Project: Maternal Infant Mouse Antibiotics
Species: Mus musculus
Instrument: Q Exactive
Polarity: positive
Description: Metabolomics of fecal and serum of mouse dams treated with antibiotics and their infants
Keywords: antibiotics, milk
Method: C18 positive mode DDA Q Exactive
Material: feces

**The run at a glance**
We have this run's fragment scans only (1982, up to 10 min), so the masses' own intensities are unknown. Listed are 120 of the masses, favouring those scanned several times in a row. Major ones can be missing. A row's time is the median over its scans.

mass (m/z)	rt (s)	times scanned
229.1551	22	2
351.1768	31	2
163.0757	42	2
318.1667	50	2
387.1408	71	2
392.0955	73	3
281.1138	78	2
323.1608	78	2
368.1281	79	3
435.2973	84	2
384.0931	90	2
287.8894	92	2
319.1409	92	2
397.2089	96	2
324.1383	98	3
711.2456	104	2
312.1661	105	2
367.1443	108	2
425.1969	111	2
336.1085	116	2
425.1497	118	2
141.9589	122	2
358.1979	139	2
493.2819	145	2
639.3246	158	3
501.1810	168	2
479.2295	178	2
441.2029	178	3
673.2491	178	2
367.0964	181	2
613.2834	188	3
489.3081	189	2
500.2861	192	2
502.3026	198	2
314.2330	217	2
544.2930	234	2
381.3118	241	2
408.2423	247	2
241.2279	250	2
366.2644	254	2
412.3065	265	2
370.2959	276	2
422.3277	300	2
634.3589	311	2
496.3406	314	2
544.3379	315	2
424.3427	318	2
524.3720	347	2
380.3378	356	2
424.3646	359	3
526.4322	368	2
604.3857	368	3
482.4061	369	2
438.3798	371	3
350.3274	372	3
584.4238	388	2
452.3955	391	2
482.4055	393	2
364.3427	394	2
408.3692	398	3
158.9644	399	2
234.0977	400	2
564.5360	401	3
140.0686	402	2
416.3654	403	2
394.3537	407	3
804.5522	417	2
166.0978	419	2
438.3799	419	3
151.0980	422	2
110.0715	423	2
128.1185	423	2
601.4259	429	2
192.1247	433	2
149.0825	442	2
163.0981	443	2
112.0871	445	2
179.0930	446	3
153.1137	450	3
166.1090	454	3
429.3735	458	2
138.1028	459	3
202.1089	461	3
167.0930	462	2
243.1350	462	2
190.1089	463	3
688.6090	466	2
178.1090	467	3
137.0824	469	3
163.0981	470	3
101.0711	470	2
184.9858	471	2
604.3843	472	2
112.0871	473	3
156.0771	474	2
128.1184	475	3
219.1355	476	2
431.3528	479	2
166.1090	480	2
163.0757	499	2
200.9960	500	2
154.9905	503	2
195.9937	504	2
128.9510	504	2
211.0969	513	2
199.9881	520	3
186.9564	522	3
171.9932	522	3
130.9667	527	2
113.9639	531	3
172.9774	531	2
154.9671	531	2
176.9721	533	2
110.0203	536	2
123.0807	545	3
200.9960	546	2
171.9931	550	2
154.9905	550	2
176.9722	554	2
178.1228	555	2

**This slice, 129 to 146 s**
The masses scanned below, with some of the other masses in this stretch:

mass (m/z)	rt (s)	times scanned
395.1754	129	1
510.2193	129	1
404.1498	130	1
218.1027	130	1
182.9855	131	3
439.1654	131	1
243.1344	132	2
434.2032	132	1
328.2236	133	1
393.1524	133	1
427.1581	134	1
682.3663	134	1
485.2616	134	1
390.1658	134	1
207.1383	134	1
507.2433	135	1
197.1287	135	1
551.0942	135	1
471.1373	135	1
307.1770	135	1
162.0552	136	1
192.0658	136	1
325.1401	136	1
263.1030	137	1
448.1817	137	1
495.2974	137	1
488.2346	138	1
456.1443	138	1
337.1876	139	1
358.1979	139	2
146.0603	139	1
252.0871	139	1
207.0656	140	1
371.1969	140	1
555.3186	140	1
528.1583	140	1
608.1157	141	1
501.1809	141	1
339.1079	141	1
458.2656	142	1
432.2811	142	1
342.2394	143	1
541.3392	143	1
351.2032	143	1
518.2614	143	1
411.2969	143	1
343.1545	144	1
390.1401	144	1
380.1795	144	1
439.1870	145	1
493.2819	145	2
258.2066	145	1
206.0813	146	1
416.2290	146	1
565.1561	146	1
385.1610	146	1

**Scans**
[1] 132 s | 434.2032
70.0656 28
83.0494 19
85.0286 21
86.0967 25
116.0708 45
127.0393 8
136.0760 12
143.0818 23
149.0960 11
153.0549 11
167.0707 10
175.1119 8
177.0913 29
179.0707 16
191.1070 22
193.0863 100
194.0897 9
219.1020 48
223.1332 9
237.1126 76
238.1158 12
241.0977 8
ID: The ion is C19H32NO10+.
Annotated peaks:
m/z 237.1126 C13H17O4+
m/z 223.1332 C13H19O3+
m/z 219.1020 C13H15O3+
m/z 193.0863 C11H13O3+
m/z 191.1070 C12H15O2+
m/z 179.0707 C10H11O3+
m/z 177.0913 C11H13O2+
m/z 175.1119 C12H15O+
m/z 167.0707 C9H11O3+
m/z 153.0549 C8H9O3+
m/z 149.0960 C10H13O+
m/z 127.0393 C6H7O3+
m/z 85.0286 C4H5O2+
m/z 83.0494 C5H7O+

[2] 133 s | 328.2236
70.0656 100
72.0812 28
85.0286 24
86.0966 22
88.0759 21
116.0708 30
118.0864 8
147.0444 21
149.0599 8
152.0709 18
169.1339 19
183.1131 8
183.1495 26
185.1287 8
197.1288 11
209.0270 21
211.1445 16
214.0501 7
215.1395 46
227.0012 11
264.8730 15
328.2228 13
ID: C16H30N3O4+; most likely C16H29N3O4 as [M+H]+. No structure assigned.
Annotated peaks:
m/z 328.2228 C16H30N3O4+ (precursor)
m/z 215.1395 C10H19N2O3+
m/z 211.1445 C11H19N2O2+
m/z 197.1288 C10H17N2O2+
m/z 185.1287 C9H17N2O2+
m/z 183.1495 C10H19N2O+
m/z 183.1131 C9H15N2O2+
m/z 169.1339 C9H17N2O+
m/z 152.0709 C8H10NO2+
m/z 149.0599 C9H9O2+
m/z 147.0444 C9H7O2+
m/z 118.0864 C5H12NO2+
m/z 116.0708 C5H10NO2+
m/z 88.0759 C4H10NO+
m/z 86.0966 C5H12N+
m/z 85.0286 C4H5O2+
m/z 72.0812 C4H10N+
m/z 70.0656 C4H8N+
Possible structures for C16H29N3O4 [M+H]+ (probability):
6% Ile-Pro-Val, CCC(C)C(N)C(=O)N1CCCC1C(=O)NC(C(=O)O)C(C)C
4% Leu-Val-Pro, CC(C)CC(N)C(=O)NC(C(=O)N1CCCC1C(=O)O)C(C)C
3% Ile-Val-Pro, CCC(C)C(N)C(=O)NC(C(=O)N1CCCC1C(=O)O)C(C)C
87% other

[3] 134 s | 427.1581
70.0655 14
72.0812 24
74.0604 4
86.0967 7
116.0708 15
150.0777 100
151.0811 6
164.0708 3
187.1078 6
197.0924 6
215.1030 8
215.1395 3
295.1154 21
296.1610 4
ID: [M+H]+ of C16H22N6O8; best candidate, uncertain: CC(O)C(NC(=O)N(C)c1ncnc2c1ncn2C1OC(CO)C(O)C1O)C(=O)O. Class: Purine nucleosides.
Annotated peaks:
m/z 295.1154 C11H15N6O4+
m/z 215.1030 C9H15N2O4+
m/z 197.0924 C9H13N2O3+
m/z 187.1078 C8H15N2O3+
m/z 150.0777 C6H8N5+
m/z 116.0708 C5H10NO2+
m/z 86.0967 C5H12N+
m/z 74.0604 C3H8NO+
m/z 72.0812 C4H10N+
m/z 70.0655 C4H8N+
Possible structures for C16H22N6O8 [M+H]+ (probability):
61% CC(O)C(NC(=O)N(C)c1ncnc2c1ncn2C1OC(CO)C(O)C1O)C(=O)O
4% CN(C(=O)NC1OCC(O)C1O)c1ncnc2c1ncn2C1OC(CO)C(O)C1O
3% CC(O)C(NC(=O)N(C)c1ncnc2c1ncn2C1(CO)OCC(O)C1O)C(=O)O
32% other

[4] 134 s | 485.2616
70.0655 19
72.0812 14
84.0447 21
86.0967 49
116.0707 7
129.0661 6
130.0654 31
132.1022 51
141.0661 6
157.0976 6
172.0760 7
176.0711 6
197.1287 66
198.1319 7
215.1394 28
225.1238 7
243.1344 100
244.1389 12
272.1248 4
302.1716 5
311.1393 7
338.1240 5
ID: Tentative composition C22H37N4O8+.
Annotated peaks:
m/z 338.1240 C16H20NO7+
m/z 302.1716 C13H24N3O5+
m/z 272.1248 C11H18N3O5+
m/z 243.1344 C11H19N2O4+
m/z 225.1238 C11H17N2O3+
m/z 215.1394 C10H19N2O3+
m/z 197.1287 C10H17N2O2+
m/z 176.0711 C10H10NO2+
m/z 172.0760 C11H10NO+
m/z 157.0976 C7H13N2O2+
m/z 141.0661 C6H9N2O2+
m/z 132.1022 C6H14NO2+
m/z 130.0654 C9H8N+
m/z 129.0661 C5H9N2O2+
m/z 116.0707 C5H10NO2+
m/z 86.0967 C5H12N+
m/z 84.0447 C4H6NO+
m/z 72.0812 C4H10N+
m/z 70.0655 C4H8N+

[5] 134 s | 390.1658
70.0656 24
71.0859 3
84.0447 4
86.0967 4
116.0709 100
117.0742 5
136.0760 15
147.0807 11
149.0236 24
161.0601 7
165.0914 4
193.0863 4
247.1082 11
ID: Small ions: 136.0760 C8H10NO+, 116.0709 C5H10NO2+, 70.0656 C4H8N+. Candidate ion formulas, none certain: C15H30NNaO7P+ 0.13.

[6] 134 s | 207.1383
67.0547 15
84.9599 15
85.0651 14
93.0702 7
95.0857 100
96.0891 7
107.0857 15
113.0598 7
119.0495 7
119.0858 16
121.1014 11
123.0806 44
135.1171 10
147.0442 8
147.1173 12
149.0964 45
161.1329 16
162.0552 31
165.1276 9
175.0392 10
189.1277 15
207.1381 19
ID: The ion is C13H19O2+.
Annotated peaks:
m/z 207.1381 C13H19O2+ (precursor)
m/z 189.1277 C13H17O+ (loss of H2O)
m/z 165.1276 C11H17O+ (loss of C2H2O)
m/z 161.1329 C12H17+ (loss of CH2O2)
m/z 149.0964 C10H13O+ (loss of C3H6O)
m/z 147.1173 C11H15+ (loss of C2H4O2)
m/z 135.1171 C10H15+ (loss of C3H4O2)
m/z 123.0806 C8H11O+ (loss of C5H8O)
m/z 121.1014 C9H13+ (loss of C4H6O2)
m/z 119.0858 C9H11+ (loss of C4H8O2)
m/z 119.0495 C8H7O+ (loss of C5H12O)
m/z 113.0598 C6H9O2+ (loss of C7H10)
m/z 107.0857 C8H11+
m/z 95.0857 C7H11+
m/z 93.0702 C7H9+
m/z 85.0651 C5H9O+
m/z 67.0547 C5H7+

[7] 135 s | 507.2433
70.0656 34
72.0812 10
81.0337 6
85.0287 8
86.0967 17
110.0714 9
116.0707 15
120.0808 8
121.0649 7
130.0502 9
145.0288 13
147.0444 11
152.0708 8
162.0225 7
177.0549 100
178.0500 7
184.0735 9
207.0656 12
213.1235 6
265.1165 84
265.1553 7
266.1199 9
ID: Tentative composition C22H36N4NaO8+. Another ion of the same compound would help confirm this.
Annotated peaks:
m/z 265.1553 C14H21N2O3+
m/z 265.1165 C11H18N2NaO4+
m/z 213.1235 C10H17N2O3+
m/z 207.0656 C11H11O4+
m/z 178.0500 C9H8NO3+
m/z 177.0549 C10H9O3+
m/z 152.0708 C8H10NO2+
m/z 147.0444 C9H7O2+
m/z 145.0288 C9H5O2+
m/z 130.0502 C5H8NO3+
m/z 121.0649 C8H9O+
m/z 120.0808 C8H10N+
m/z 116.0707 C5H10NO2+
m/z 110.0714 C5H8N3+
m/z 86.0967 C5H12N+
m/z 85.0287 C4H5O2+
m/z 81.0337 C5H5O+
m/z 72.0812 C4H10N+
m/z 70.0656 C4H8N+

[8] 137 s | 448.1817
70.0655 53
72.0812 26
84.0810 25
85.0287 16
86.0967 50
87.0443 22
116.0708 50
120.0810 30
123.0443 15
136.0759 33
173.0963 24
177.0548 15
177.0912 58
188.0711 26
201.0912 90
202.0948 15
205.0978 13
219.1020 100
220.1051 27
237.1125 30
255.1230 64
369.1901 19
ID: The ion is C19H30NO11+.
Annotated peaks:
m/z 255.1230 C13H19O5+
m/z 237.1125 C13H17O4+
m/z 219.1020 C13H15O3+
m/z 201.0912 C13H13O2+
m/z 188.0711 C11H10NO2+
m/z 177.0912 C11H13O2+
m/z 177.0548 C10H9O3+
m/z 173.0963 C12H13O+
m/z 123.0443 C7H7O2+
m/z 87.0443 C4H7O2+
m/z 85.0287 C4H5O2+

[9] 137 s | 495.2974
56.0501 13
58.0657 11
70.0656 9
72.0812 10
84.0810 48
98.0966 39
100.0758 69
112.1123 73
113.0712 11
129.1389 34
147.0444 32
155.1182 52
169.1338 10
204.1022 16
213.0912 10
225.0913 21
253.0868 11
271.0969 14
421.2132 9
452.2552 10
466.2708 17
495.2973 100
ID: Tentatively O=C1CC(c2ccc(O)cc2)NCCCNCCCCN(C(=O)C=Cc2ccc(O)cc2)CCCN1 or a related isomer (C28H38N4O4, [M+H]+).
Annotated peaks:
m/z 495.2973 C28H39N4O4+ (precursor)
m/z 466.2708 C27H36N3O4+ (loss of CH3N)
m/z 452.2552 C26H34N3O4+ (loss of C2H5N)
m/z 421.2132 C25H29N2O4+ (loss of C3H10N2)
m/z 271.0969 C16H15O4+
m/z 253.0868 C16H13O3+
m/z 225.0913 C15H13O2+
m/z 213.0912 C14H13O2+
m/z 204.1022 C12H14NO2+
m/z 169.1338 C9H17N2O+
m/z 155.1182 C8H15N2O+
m/z 147.0444 C9H7O2+
m/z 129.1389 C7H17N2+
m/z 113.0712 C5H9N2O+
m/z 112.1123 C7H14N+
m/z 100.0758 C5H10NO+
m/z 98.0966 C6H12N+
m/z 84.0810 C5H10N+
m/z 72.0812 C4H10N+
m/z 70.0656 C4H8N+
m/z 58.0657 C3H8N+
m/z 56.0501 C3H6N+
Possible structures for C28H38N4O4 [M+H]+ (probability):
40% O=C1CC(c2ccc(O)cc2)NCCCNCCCCN(C(=O)C=Cc2ccc(O)cc2)CCCN1
60% other

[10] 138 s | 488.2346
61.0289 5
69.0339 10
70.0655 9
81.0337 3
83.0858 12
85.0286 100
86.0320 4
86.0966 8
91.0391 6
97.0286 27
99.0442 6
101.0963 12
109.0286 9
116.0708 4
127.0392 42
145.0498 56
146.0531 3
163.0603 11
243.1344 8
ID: C19H38NO13+; most likely C19H34O13 as [M+NH4]+. No structure assigned. Class: Fatty Acyls.
Annotated peaks:
m/z 163.0603 C6H11O5+
m/z 145.0498 C6H9O4+
m/z 127.0392 C6H7O3+
m/z 109.0286 C6H5O2+
m/z 101.0963 C6H13O+
m/z 99.0442 C5H7O2+
m/z 97.0286 C5H5O2+
m/z 91.0391 C3H7O3+
m/z 85.0286 C4H5O2+
m/z 83.0858 C6H11+
m/z 69.0339 C4H5O+
m/z 61.0289 C2H5O2+

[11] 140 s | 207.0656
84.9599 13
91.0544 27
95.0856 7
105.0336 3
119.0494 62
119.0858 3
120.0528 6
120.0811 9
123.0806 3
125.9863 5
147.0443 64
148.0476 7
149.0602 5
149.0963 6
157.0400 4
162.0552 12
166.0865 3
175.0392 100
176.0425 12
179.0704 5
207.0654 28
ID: The ion is C11H11O4+. Class: Cinnamic acids and derivatives.
Annotated peaks:
m/z 207.0654 C11H11O4+ (precursor)
m/z 179.0704 C10H11O3+ (loss of CO)
m/z 175.0392 C10H7O3+ (loss of CH4O)
m/z 149.0602 C9H9O2+ (loss of C2H2O2)
m/z 147.0443 C9H7O2+ (loss of C2H4O2)
m/z 119.0494 C8H7O+ (loss of C3H4O3)
m/z 91.0544 C7H7+

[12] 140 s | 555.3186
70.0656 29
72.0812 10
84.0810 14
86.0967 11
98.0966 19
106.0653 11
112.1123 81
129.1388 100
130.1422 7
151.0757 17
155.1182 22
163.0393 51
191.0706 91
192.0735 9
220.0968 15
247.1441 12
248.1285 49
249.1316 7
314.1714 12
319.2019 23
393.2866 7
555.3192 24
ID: C30H43N4O6+; most likely C30H42N4O6 as [M+H]+. No structure assigned.
Annotated peaks:
m/z 555.3192 C30H43N4O6+ (precursor)
m/z 393.2866 C21H37N4O3+
m/z 319.2019 C18H27N2O3+
m/z 314.1714 C14H24N3O5+
m/z 248.1285 C14H18NO3+
m/z 247.1441 C14H19N2O2+
m/z 220.0968 C12H14NO3+
m/z 191.0706 C11H11O3+
m/z 163.0393 C9H7O3+
m/z 155.1182 C8H15N2O+
m/z 151.0757 C9H11O2+
m/z 129.1388 C7H17N2+
m/z 112.1123 C7H14N+
m/z 106.0653 C7H8N+
m/z 98.0966 C6H12N+
m/z 86.0967 C5H12N+
m/z 84.0810 C5H10N+
m/z 72.0812 C4H10N+
m/z 70.0656 C4H8N+

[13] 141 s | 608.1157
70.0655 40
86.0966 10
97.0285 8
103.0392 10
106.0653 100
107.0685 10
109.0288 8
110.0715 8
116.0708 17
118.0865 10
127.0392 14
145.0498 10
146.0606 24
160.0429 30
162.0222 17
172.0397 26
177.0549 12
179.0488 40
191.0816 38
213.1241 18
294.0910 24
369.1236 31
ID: Small ions: 145.0498 C6H9O4+, 127.0392 C6H7O3+, 118.0865 C5H12NO2+, 116.0708 C5H10NO2+, 110.0715 C5H8N3+, 109.0288 C6H5O2+, 106.0653 C7H8N+, 103.0392 C4H7O3+, 97.0285 C5H5O2+, 86.0966 C5H12N+, 70.0655 C4H8N+.

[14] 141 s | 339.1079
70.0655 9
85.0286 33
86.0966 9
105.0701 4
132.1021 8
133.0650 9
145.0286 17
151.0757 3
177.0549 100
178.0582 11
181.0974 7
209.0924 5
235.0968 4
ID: Tentatively Feruloyl Hexoside, COc1cc(C=CC(=O)OC2OC(CO)C(O)C(O)C2O)ccc1O or a related isomer (C16H20O9, [M+H-H2O]+).
Annotated peaks:
m/z 235.0968 C13H15O4+
m/z 177.0549 C10H9O3+
m/z 145.0286 C9H5O2+
m/z 133.0650 C9H9O+
m/z 105.0701 C8H9+
m/z 85.0286 C4H5O2+

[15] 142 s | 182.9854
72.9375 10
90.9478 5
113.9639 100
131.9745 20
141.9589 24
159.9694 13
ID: Likely inorganic or metal-containing ion.

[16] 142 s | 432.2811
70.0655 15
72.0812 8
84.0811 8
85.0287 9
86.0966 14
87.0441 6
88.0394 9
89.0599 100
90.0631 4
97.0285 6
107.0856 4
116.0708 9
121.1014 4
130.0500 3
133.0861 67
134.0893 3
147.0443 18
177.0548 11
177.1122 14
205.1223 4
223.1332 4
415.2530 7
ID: Likely Nonaethylene glycol, OCCOCCOCCOCCOCCOCCOCCOCCOCCO (C18H38O10, [M+NH4]+). Class: Organooxygen compounds.
Annotated peaks:
m/z 177.1122 C8H17O4+
m/z 177.0548 C10H9O3+
m/z 147.0443 C9H7O2+
m/z 133.0861 C6H13O3+
m/z 97.0285 C5H5O2+
m/z 89.0599 C4H9O2+
m/z 87.0441 C4H7O2+
m/z 85.0287 C4H5O2+
Possible structures for C18H38O10 [M+NH4]+ (probability):
81% Nonaethylene glycol, OCCOCCOCCOCCOCCOCCOCCOCCOCCO
19% other

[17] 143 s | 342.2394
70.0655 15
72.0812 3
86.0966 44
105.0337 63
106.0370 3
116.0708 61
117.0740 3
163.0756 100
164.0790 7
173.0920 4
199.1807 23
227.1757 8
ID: Tentatively Ile-Ile-Pro, CCC(C)C(N)C(=O)NC(C(=O)N1CCCC1C(=O)O)C(C)CC or a related isomer (C17H31N3O4, [M+H]+).
Annotated peaks:
m/z 227.1757 C12H23N2O2+
m/z 199.1807 C11H23N2O+
m/z 173.0920 C7H13N2O3+
m/z 163.0756 C10H11O2+
m/z 116.0708 C5H10NO2+
m/z 105.0337 C7H5O+
m/z 86.0966 C5H12N+
m/z 70.0655 C4H8N+
Possible structures for C17H31N3O4 [M+H]+ (probability):
7% Ile-Ile-Pro, CCC(C)C(N)C(=O)NC(C(=O)N1CCCC1C(=O)O)C(C)CC
4% Ile-Leu-Pro, CCC(C)C(N)C(=O)NC(CC(C)C)C(=O)N1CCCC1C(=O)O
89% other

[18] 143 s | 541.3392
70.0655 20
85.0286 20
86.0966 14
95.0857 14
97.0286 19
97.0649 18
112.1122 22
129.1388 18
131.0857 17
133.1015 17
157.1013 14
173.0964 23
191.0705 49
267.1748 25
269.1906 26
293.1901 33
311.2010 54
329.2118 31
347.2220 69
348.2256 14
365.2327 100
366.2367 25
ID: Small ions: 157.1013 C12H13+, 133.1015 C10H13+, 131.0857 C10H11+, 129.1388 C7H17N2+, 112.1122 C7H14N+, 97.0649 C6H9O+, 97.0286 C5H5O2+, 95.0857 C7H11+, 86.0966 C5H12N+, 85.0286 C4H5O2+, 70.0655 C4H8N+. Candidate ion formulas, none certain: C30H45N4O5+ 0.25.

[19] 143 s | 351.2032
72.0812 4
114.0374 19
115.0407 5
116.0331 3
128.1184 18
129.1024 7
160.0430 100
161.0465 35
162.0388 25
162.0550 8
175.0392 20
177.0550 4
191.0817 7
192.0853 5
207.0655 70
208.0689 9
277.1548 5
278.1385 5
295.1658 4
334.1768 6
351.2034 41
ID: Small ions: 129.1024 C6H13N2O+, 128.1184 C6H14N3+.

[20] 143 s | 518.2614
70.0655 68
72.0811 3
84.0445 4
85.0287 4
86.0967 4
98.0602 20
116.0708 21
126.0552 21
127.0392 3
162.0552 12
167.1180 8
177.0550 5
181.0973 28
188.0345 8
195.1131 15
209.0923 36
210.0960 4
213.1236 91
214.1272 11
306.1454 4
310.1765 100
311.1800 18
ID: C25H36N5O7+; most likely C25H35N5O7 as [M+H]+. No structure assigned.
Annotated peaks:
m/z 310.1765 C15H24N3O4+
m/z 306.1454 C15H20N3O4+
m/z 213.1236 C10H17N2O3+
m/z 209.0923 C10H13N2O3+
m/z 195.1131 C10H15N2O2+
m/z 188.0345 C10H6NO3+
m/z 181.0973 C9H13N2O2+
m/z 177.0550 C10H9O3+
m/z 167.1180 C9H15N2O+
m/z 162.0552 C9H8NO2+
m/z 126.0552 C6H8NO2+
m/z 116.0708 C5H10NO2+
m/z 98.0602 C5H8NO+
m/z 70.0655 C4H8N+

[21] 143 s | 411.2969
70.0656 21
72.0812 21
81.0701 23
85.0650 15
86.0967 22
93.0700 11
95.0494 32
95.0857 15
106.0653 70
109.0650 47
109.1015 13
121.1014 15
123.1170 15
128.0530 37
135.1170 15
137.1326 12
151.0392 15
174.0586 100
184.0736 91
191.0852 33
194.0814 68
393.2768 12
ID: Small ions: 137.1326 C10H17+, 135.1170 C10H15+, 123.1170 C9H15+, 121.1014 C9H13+, 109.1015 C8H13+, 109.0650 C7H9O+, 106.0653 C7H8N+, 95.0857 C7H11+, 95.0494 C6H7O+, 93.0700 C7H9+, 86.0967 C5H12N+, 85.0650 C5H9O+, 81.0701 C6H9+, 72.0812 C4H10N+, 70.0656 C4H8N+.

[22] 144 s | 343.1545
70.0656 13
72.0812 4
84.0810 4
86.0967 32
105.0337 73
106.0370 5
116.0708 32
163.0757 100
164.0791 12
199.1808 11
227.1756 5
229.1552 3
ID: Small ions: 116.0708 C5H10NO2+, 86.0967 C5H12N+, 70.0656 C4H8N+.

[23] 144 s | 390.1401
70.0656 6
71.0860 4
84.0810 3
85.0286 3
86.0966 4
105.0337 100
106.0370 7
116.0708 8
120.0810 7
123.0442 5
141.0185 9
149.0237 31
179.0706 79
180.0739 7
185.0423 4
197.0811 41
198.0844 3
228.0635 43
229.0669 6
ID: C16H24NO10+; most likely C16H20O10 as [M+NH4]+. No structure assigned.
Annotated peaks:
m/z 228.0635 C10H12O6+•
m/z 197.0811 C10H13O4+
m/z 179.0706 C10H11O3+
m/z 149.0237 C8H5O3+
m/z 141.0185 C6H5O4+
m/z 123.0442 C7H7O2+
m/z 105.0337 C7H5O+
Possible structures for C16H20O10 [M+NH4]+ (probability):
18% O=C(OCC(O)COC1OC(C(=O)O)C(O)C(O)C1O)c1ccccc1
12% O=C(OCC(CO)OC1OC(C(=O)O)C(O)C(O)C1O)c1ccccc1 (in silico)
70% other

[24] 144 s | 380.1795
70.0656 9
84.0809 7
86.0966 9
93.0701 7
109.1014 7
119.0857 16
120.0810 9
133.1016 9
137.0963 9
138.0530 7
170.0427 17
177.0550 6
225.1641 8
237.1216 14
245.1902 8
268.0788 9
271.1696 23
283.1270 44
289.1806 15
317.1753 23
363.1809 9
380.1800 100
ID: C16H27N3NaO6+; most likely C16H27N3O6 as [M+Na]+. No structure assigned. Class: Carboxylic acids and derivatives. Another ion of the same compound would help confirm this.
Annotated peaks:
m/z 380.1800 C16H27N3NaO6+ (precursor)
m/z 283.1270 C11H20N2NaO5+ (loss of C5H7NO)
m/z 268.0788 C10H15NNaO6+
m/z 237.1216 C10H18N2NaO3+
m/z 177.0550 C10H9O3+
m/z 170.0427 C5H9NNaO4+
m/z 138.0530 C5H9NNaO2+
m/z 137.0963 C9H13O+
m/z 133.1016 C10H13+
m/z 120.0810 C8H10N+
m/z 119.0857 C9H11+
m/z 109.1014 C8H13+
m/z 93.0701 C7H9+
m/z 86.0966 C5H12N+
m/z 84.0809 C5H10N+
m/z 70.0656 C4H8N+

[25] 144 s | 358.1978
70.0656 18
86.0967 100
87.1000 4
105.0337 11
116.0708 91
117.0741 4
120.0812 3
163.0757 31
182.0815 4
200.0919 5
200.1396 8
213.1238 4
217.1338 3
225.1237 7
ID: C16H28N3O6+; most likely C16H27N3O6 as [M+H]+. No structure assigned. Class: Carboxylic acids and derivatives.
Annotated peaks:
m/z 225.1237 C11H17N2O3+
m/z 200.1396 C9H18N3O2+
m/z 200.0919 C9H14NO4+
m/z 182.0815 C9H12NO3+
m/z 163.0757 C10H11O2+
m/z 116.0708 C5H10NO2+
m/z 105.0337 C7H5O+
m/z 86.0967 C5H12N+
m/z 70.0656 C4H8N+

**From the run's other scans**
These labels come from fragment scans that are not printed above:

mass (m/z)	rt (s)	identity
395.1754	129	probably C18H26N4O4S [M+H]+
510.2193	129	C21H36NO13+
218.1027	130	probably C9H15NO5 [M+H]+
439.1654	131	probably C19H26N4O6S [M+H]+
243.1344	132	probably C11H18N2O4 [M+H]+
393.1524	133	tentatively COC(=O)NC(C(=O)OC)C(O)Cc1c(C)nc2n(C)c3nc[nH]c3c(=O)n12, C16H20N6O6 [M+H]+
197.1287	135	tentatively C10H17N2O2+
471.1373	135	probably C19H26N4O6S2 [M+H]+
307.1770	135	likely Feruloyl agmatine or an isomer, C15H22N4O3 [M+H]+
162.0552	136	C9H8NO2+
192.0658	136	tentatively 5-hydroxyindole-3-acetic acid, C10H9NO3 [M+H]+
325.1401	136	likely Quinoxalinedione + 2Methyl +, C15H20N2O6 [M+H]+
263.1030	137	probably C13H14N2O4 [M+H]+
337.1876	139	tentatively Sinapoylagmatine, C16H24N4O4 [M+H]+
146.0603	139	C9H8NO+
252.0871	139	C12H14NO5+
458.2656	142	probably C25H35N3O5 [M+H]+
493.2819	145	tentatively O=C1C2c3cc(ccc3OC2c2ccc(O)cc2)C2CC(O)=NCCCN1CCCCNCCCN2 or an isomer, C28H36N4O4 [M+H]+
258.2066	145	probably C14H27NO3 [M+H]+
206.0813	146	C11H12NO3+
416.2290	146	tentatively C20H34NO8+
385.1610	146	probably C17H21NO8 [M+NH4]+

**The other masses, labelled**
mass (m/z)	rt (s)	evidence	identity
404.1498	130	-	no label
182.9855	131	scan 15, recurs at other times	probably an inorganic or metal-containing ion (perhaps background, or a peak's tail)
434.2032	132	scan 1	C19H32NO10+
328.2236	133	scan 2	probably C16H29N3O4 [M+H]+
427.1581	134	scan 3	tentatively CC(O)C(NC(=O)N(C)c1ncnc2c1ncn2C1OC(CO)C(O)C1O)C(=O)O, C16H22N6O8 [M+H]+
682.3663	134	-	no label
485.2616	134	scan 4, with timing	probably [2M+H]+ of the molecule that gives 243.1344 (C11H18N2O4)
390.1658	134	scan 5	no label
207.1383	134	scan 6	C13H19O2+
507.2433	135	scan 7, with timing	probably [2M+Na]+ of the molecule that gives 243.1344 (C11H18N2O4)
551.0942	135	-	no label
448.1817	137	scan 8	C19H30NO11+
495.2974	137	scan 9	tentatively O=C1CC(c2ccc(O)cc2)NCCCNCCCCN(C(=O)C=Cc2ccc(O)cc2)CCCN1 or an isomer, C28H38N4O4 [M+H]+
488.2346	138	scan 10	probably C19H34O13 [M+NH4]+
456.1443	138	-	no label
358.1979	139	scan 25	probably C16H27N3O6 [M+H]+
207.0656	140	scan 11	C11H11O4+
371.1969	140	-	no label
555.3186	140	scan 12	probably C30H42N4O6 [M+H]+
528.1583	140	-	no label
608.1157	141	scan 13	no label
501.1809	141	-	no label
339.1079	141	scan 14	tentatively Feruloyl Hexoside or an isomer, C16H20O9 [M+H-H2O]+
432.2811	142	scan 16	likely Nonaethylene glycol, C18H38O10 [M+NH4]+, usually a lab contaminant
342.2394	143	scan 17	tentatively Ile-Ile-Pro or an isomer, C17H31N3O4 [M+H]+
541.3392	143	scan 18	no label
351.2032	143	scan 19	no label
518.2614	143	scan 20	probably C25H35N5O7 [M+H]+
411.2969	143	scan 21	no label
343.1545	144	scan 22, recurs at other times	no label (perhaps background, or a peak's tail)
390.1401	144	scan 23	probably C16H20O10 [M+NH4]+
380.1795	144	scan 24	probably C16H27N3O6 [M+Na]+
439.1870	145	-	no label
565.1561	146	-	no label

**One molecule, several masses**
- At 132 s, 3 masses probably come from one molecule, C11H18N2O4: 243.1344 [M+H]+, 485.2616 [2M+H]+ and 507.2433 [2M+Na]+.